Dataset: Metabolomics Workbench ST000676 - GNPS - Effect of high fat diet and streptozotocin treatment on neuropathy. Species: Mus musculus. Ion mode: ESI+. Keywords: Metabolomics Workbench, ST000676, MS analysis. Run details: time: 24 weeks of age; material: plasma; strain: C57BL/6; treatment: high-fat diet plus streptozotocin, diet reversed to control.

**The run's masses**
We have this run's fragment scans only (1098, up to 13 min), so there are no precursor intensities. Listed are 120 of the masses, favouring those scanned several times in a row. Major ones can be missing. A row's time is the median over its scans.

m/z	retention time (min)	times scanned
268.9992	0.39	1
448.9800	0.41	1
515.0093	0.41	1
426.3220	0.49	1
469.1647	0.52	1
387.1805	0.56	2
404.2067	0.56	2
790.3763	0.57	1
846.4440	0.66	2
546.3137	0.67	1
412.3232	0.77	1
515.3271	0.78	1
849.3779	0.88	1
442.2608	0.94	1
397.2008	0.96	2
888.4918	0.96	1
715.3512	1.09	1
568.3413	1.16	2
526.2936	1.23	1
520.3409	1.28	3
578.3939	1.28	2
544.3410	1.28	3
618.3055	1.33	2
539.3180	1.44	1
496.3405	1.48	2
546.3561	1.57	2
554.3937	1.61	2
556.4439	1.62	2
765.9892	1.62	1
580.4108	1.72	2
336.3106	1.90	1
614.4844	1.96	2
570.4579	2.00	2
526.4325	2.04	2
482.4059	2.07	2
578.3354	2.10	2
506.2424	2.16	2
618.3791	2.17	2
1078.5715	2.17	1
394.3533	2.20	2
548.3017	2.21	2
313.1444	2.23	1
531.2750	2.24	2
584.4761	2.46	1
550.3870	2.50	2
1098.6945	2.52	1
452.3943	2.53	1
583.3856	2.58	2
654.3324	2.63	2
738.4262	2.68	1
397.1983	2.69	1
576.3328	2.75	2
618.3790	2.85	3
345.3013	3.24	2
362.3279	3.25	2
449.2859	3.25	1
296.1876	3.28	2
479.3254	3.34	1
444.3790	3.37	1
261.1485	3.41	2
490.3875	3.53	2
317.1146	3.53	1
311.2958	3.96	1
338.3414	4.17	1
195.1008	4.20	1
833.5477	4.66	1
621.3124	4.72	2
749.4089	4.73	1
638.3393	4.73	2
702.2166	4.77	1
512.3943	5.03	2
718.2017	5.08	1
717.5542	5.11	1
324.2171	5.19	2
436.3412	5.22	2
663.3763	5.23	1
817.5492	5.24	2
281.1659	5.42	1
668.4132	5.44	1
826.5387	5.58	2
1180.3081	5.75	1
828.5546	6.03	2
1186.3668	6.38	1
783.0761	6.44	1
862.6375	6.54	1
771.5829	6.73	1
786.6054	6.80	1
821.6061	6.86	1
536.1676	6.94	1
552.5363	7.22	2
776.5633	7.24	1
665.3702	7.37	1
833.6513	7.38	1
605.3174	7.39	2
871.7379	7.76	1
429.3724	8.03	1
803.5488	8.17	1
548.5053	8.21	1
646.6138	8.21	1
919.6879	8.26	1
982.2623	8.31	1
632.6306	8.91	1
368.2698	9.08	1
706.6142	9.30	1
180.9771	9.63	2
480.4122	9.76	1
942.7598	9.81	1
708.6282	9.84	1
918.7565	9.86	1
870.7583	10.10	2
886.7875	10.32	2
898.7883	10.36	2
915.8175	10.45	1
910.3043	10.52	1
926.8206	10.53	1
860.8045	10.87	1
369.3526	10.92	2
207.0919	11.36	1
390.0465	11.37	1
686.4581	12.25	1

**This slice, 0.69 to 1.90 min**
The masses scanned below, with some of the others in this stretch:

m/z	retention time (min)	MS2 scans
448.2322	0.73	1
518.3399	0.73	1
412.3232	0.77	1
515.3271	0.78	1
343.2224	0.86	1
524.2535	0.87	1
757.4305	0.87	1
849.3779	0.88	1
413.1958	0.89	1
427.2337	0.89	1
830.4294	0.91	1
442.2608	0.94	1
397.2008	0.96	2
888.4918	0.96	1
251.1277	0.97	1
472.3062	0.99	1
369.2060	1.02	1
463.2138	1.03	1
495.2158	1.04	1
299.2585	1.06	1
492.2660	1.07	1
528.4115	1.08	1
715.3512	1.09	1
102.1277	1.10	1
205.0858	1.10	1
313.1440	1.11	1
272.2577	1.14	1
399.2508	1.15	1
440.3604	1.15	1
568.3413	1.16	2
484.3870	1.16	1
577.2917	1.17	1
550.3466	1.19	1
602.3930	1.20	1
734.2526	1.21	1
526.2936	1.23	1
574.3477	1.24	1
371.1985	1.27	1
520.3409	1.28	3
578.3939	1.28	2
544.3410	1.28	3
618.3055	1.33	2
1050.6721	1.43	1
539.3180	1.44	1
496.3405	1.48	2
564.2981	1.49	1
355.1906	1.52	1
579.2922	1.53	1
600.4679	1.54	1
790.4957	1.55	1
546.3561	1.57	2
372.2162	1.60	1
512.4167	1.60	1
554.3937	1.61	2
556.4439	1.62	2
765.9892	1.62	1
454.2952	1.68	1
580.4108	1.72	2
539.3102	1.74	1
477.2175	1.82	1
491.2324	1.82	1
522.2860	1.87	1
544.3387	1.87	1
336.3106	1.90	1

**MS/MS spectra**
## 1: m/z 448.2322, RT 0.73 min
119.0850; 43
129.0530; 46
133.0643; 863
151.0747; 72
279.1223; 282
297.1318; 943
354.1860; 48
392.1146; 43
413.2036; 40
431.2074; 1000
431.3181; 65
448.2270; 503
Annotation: Not annotated.

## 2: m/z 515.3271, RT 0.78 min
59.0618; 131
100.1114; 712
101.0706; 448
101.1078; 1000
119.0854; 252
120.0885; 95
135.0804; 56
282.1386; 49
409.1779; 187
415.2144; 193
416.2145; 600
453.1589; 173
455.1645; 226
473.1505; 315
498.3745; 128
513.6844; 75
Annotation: Small ions: 119.0854 C9H11+, 101.1078 C5H13N2+, 101.0706 C4H9N2O+, 100.1114 C6H14N+.

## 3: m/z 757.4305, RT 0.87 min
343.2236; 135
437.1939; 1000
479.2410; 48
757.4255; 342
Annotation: Candidate ion formulas, none certain: C39H66O12P+ 0.12.

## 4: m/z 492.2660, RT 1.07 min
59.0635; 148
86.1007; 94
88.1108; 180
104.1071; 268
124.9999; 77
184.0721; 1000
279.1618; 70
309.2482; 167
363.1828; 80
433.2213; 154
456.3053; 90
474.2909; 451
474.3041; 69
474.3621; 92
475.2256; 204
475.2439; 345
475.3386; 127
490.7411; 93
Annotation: Small ions: 104.1071 C5H14NO+, 88.1108 C5H14N+.

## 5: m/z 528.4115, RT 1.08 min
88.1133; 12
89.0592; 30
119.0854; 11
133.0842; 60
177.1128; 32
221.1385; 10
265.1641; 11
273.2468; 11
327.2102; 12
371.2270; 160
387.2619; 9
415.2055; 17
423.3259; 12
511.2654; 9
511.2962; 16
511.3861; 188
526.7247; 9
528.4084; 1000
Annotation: [M+NH4]+ of C26H54O9; a weak lead is CCCCCCCCCCOCCOCCOCCOCCOCCOCCOCCOCCO or something close to it. (p = 0.55). Likely class: Organooxygen compounds.
Assigned peaks: 528.4084 C26H58NO9+ precursor; 511.3861 C26H55O9+ (NH3 lost); 371.2270 C16H35O9+; 265.1641 C12H25O6+; 221.1385 C10H21O5+; 177.1128 C8H17O4+; 119.0854 C9H11+; 89.0592 C4H9O2+

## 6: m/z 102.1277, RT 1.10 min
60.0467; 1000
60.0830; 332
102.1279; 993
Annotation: Tentative composition C6H16N+.

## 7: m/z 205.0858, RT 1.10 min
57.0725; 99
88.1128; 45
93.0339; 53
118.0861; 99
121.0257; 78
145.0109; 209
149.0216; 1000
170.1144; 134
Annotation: The ion is C12H13O3+. This scan alone may not settle the call. Much of the strong signal is not assigned to this ion.

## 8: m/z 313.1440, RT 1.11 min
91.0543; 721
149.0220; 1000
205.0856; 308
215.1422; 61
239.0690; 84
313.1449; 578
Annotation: Likely Benzyl butyl phthalate, CCCCOC(=O)c1ccccc1C(=O)OCc1ccccc1 or a close isomer (C19H20O4, [M+H]+). (p = 0.80). Likely class: Benzene and substituted derivatives.
Ranked candidates for C19H20O4 [M+H]+: Benzyl butyl phthalate, CCCCOC(=O)c1ccccc1C(=O)OCc1ccccc1 (0.44); other (0.56)
Assigned peaks: 313.1449 C19H21O4+ precursor; 239.0690 C15H11O3+ (C4H10O lost); 215.1422 C15H19O+ (C4H2O3 lost); 205.0856 C12H13O3+; 149.0220 C8H5O3+; 91.0543 C7H7+

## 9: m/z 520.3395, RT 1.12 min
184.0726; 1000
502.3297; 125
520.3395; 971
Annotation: Likely formula C26H50NO7P ([M+H]+, ion C26H51NO7P+). (p = 0.95). Likely class: Glycerophospholipids.
Assigned peaks: 520.3395 C26H51NO7P+ precursor; 502.3297 C26H49NO6P+ (H2O lost); 184.0726 C5H15NO4P+

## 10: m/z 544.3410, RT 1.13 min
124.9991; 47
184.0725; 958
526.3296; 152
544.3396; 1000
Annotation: Tentatively the lipid LPC 20:4 (C28H50NO7P, [M+H]+). (p = 0.52).
Assigned peaks: 544.3396 C28H51NO7P+ precursor; 526.3296 C28H49NO6P+ (H2O lost); 184.0725 C5H15NO4P+; 124.9991 C2H6O4P+

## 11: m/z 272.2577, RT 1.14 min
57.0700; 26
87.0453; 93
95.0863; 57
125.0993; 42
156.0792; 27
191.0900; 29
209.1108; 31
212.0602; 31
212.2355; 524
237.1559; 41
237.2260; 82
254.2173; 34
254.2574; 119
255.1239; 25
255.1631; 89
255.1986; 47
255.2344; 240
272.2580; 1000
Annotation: Likely formula C16H33NO2 ([M+H]+, ion C16H34NO2+).

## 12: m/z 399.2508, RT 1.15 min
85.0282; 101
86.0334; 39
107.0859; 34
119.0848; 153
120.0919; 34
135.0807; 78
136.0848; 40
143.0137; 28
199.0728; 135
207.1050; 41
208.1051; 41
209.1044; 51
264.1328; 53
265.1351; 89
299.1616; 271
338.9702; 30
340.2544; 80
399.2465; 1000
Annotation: Tentatively Tri(butoxyethyl)phosphate, CCCCOCCOP(=O)(OCCOCCCC)OCCOCCCC (C18H39O7P, [M+H]+). (p = 0.54). Likely class: Organic phosphoric acids and derivatives. This scan alone may not settle the call.
Ranked candidates for C18H39O7P [M+H]+: Tri(butoxyethyl)phosphate, CCCCOCCOP(=O)(OCCOCCCC)OCCOCCCC (0.60); tris[1-(2-methylpropoxy)ethyl] phosphate, CC(C)COC(C)OP(=O)(OC(C)OCC(C)C)OC(C)OCC(C)C (0.06); other (0.34)
Assigned peaks: 399.2465 C18H40O7P+ precursor; 299.1616 C12H28O6P+; 199.0728 C6H16O5P+; 135.0807 C9H11O+; 119.0848 C9H11+; 107.0859 C8H11+; 85.0282 C4H5O2+

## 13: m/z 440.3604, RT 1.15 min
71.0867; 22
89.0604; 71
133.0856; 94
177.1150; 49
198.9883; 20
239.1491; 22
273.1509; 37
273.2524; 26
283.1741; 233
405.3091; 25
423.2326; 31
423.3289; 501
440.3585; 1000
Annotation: [M+NH4]+ of C22H46O7; a weak lead is CCCCCCCCCCOCCOCCOCCOCCOCCOCCO or something close to it. (p = 0.58). Likely class: Organooxygen compounds.
Assigned peaks: 440.3585 C22H50NO7+ precursor; 423.3289 C22H47O7+ (NH3 lost); 283.1741 C12H27O7+; 239.1491 C10H23O6+; 133.0856 C6H13O3+; 89.0604 C4H9O2+

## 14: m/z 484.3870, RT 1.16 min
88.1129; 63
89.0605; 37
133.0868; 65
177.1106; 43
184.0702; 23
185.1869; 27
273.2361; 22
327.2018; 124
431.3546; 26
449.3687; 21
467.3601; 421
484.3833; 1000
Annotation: [M+NH4]+ of C24H50O8; a weak lead is CCCCCCCCCCOCCOCCOCCOCCOCCOCCOCCO or something close to it. (p = 0.55). Likely class: Organooxygen compounds.
Assigned peaks: 484.3833 C24H54NO8+ precursor; 467.3601 C24H51O8+ (NH3 lost); 327.2018 C14H31O8+; 177.1106 C8H17O4+; 133.0868 C6H13O3+; 89.0605 C4H9O2+

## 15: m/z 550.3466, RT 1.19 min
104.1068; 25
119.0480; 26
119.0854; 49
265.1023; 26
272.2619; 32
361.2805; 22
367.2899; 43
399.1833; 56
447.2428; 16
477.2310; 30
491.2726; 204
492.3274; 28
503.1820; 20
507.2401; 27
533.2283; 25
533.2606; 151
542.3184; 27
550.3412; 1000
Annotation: Precursor loses C3H9N to 491.2726. Small ions: 119.0854 C9H11+, 104.1068 C5H14NO+.

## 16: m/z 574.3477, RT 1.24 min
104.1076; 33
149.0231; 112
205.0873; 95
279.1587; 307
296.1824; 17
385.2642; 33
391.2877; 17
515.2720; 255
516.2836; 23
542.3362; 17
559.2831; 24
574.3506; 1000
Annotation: Precursor loses C3H9N to 515.2720. Small ions: 104.1076 C5H14NO+.

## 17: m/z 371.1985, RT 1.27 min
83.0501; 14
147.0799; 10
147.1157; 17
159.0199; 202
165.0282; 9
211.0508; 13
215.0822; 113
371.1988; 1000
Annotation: Reads as metal adduct ion. (p = 0.51)

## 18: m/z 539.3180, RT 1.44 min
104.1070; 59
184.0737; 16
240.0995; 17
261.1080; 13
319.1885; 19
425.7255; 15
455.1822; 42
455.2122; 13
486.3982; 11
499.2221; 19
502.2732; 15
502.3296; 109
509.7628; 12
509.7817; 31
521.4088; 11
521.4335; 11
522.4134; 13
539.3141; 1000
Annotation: Small ions: 104.1070 C5H14NO+.

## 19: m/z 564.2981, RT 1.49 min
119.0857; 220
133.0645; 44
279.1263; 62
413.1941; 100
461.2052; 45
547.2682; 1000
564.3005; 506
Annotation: Candidate ion formulas, none certain: C31H41F3NO5+ 0.14; C31H43NNaO7+ 0.12. Precursor loses NH3 to 547.2682. Small ions: 119.0857 C9H11+.

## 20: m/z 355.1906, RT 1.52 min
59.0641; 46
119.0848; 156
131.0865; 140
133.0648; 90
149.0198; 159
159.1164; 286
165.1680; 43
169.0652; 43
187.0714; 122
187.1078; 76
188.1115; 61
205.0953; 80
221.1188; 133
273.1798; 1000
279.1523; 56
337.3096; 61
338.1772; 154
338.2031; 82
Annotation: Candidate ion formulas, none certain: C14H31N2O6S+ 0.15. Small ions: 159.1164 C12H15+, 131.0865 C10H11+, 119.0848 C9H11+.

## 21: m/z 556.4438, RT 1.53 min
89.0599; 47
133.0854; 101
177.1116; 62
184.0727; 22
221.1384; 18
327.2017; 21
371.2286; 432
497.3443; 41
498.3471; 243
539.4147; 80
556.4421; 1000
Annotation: [M+NH4]+ of C28H58O9; a weak lead is Octaethylene glycol monododecyl ether, CCCCCCCCCCCCOCCOCCOCCOCCOCCOCCOCCOCCO or something close to it. (p = 0.68). Likely class: Organooxygen compounds.
Assigned peaks: 556.4421 C28H62NO9+ precursor; 539.4147 C28H59O9+ (NH3 lost); 371.2286 C16H35O9+; 327.2017 C14H31O8+; 221.1384 C10H21O5+; 177.1116 C8H17O4+; 133.0854 C6H13O3+; 89.0599 C4H9O2+

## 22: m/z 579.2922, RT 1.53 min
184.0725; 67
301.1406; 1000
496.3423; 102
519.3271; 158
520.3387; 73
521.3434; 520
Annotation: Tentative composition C32H44NaO8+. This scan alone may not settle the call. (p = 0.89).
Assigned peaks: 301.1406 C16H22NaO4+

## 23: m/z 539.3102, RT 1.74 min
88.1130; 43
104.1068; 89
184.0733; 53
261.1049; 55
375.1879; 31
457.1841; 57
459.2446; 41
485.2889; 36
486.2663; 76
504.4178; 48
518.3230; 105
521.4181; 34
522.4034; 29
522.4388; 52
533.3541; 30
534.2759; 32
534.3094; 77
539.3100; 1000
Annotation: Small ions: 104.1068 C5H14NO+, 88.1130 C5H14N+.

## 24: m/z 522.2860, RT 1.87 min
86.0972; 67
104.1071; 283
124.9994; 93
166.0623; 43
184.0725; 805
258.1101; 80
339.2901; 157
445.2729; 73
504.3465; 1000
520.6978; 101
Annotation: Small ions: 104.1071 C5H14NO+, 86.0972 C5H12N+.

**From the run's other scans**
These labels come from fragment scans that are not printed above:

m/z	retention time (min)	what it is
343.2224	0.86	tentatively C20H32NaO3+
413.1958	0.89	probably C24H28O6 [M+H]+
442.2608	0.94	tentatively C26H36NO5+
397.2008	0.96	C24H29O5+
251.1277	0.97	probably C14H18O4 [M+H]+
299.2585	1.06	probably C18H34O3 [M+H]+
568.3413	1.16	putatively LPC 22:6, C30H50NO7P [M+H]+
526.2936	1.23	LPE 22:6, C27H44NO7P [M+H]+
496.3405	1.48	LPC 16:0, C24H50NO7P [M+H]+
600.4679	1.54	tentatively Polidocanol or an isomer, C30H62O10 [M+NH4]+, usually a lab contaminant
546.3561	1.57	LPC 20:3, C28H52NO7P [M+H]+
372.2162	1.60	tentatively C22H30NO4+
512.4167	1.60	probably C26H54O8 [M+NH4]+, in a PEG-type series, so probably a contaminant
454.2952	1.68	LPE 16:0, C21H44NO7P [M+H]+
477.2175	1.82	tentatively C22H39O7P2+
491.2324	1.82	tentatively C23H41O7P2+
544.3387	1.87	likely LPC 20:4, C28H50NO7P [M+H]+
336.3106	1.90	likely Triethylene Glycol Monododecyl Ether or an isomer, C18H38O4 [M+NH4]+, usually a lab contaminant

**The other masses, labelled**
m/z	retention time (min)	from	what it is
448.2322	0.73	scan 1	unlabelled
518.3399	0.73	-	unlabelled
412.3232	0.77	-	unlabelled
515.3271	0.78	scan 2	unlabelled
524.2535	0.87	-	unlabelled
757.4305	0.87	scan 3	unlabelled
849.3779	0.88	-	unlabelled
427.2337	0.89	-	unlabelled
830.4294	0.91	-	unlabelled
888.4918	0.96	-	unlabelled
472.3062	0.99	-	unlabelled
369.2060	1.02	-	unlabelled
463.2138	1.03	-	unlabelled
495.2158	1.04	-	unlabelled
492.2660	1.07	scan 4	unlabelled
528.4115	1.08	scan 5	tentatively CCCCCCCCCCOCCOCCOCCOCCOCCOCCOCCOCCO or an isomer, C26H54O9 [M+NH4]+, usually a lab contaminant
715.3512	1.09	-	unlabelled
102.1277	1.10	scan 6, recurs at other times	tentatively C6H16N+ (perhaps background, or a peak's tail)
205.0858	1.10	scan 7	probably C12H13O3+ (the spectrum may be mixed)
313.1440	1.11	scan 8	likely Benzyl butyl phthalate or an isomer, C19H20O4 [M+H]+, usually a lab contaminant
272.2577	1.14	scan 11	probably C16H33NO2 [M+H]+
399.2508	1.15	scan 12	tentatively Tri(butoxyethyl)phosphate, C18H39O7P [M+H]+, usually a lab contaminant
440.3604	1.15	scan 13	tentatively CCCCCCCCCCOCCOCCOCCOCCOCCOCCO or an isomer, C22H46O7 [M+NH4]+, usually a lab contaminant
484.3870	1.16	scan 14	tentatively CCCCCCCCCCOCCOCCOCCOCCOCCOCCOCCO or an isomer, C24H50O8 [M+NH4]+, usually a lab contaminant
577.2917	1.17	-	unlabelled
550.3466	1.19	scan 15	unlabelled
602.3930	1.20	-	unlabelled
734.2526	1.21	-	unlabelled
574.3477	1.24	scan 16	unlabelled
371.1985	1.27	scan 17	probably a metal adduct ion
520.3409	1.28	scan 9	probably C26H50NO7P [M+H]+
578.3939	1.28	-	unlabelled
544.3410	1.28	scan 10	tentatively LPC 20:4, C28H50NO7P [M+H]+
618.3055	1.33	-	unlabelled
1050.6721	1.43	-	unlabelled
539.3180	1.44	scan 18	unlabelled
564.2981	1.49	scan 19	unlabelled
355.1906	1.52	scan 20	unlabelled
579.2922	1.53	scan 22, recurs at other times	tentatively C32H44NaO8+ (perhaps background, or a peak's tail)
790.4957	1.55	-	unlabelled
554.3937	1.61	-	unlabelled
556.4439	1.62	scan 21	tentatively Octaethylene glycol monododecyl ether or an isomer, C28H58O9 [M+NH4]+, usually a lab contaminant
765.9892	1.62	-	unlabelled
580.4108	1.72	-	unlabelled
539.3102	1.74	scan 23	unlabelled
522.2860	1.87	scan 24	unlabelled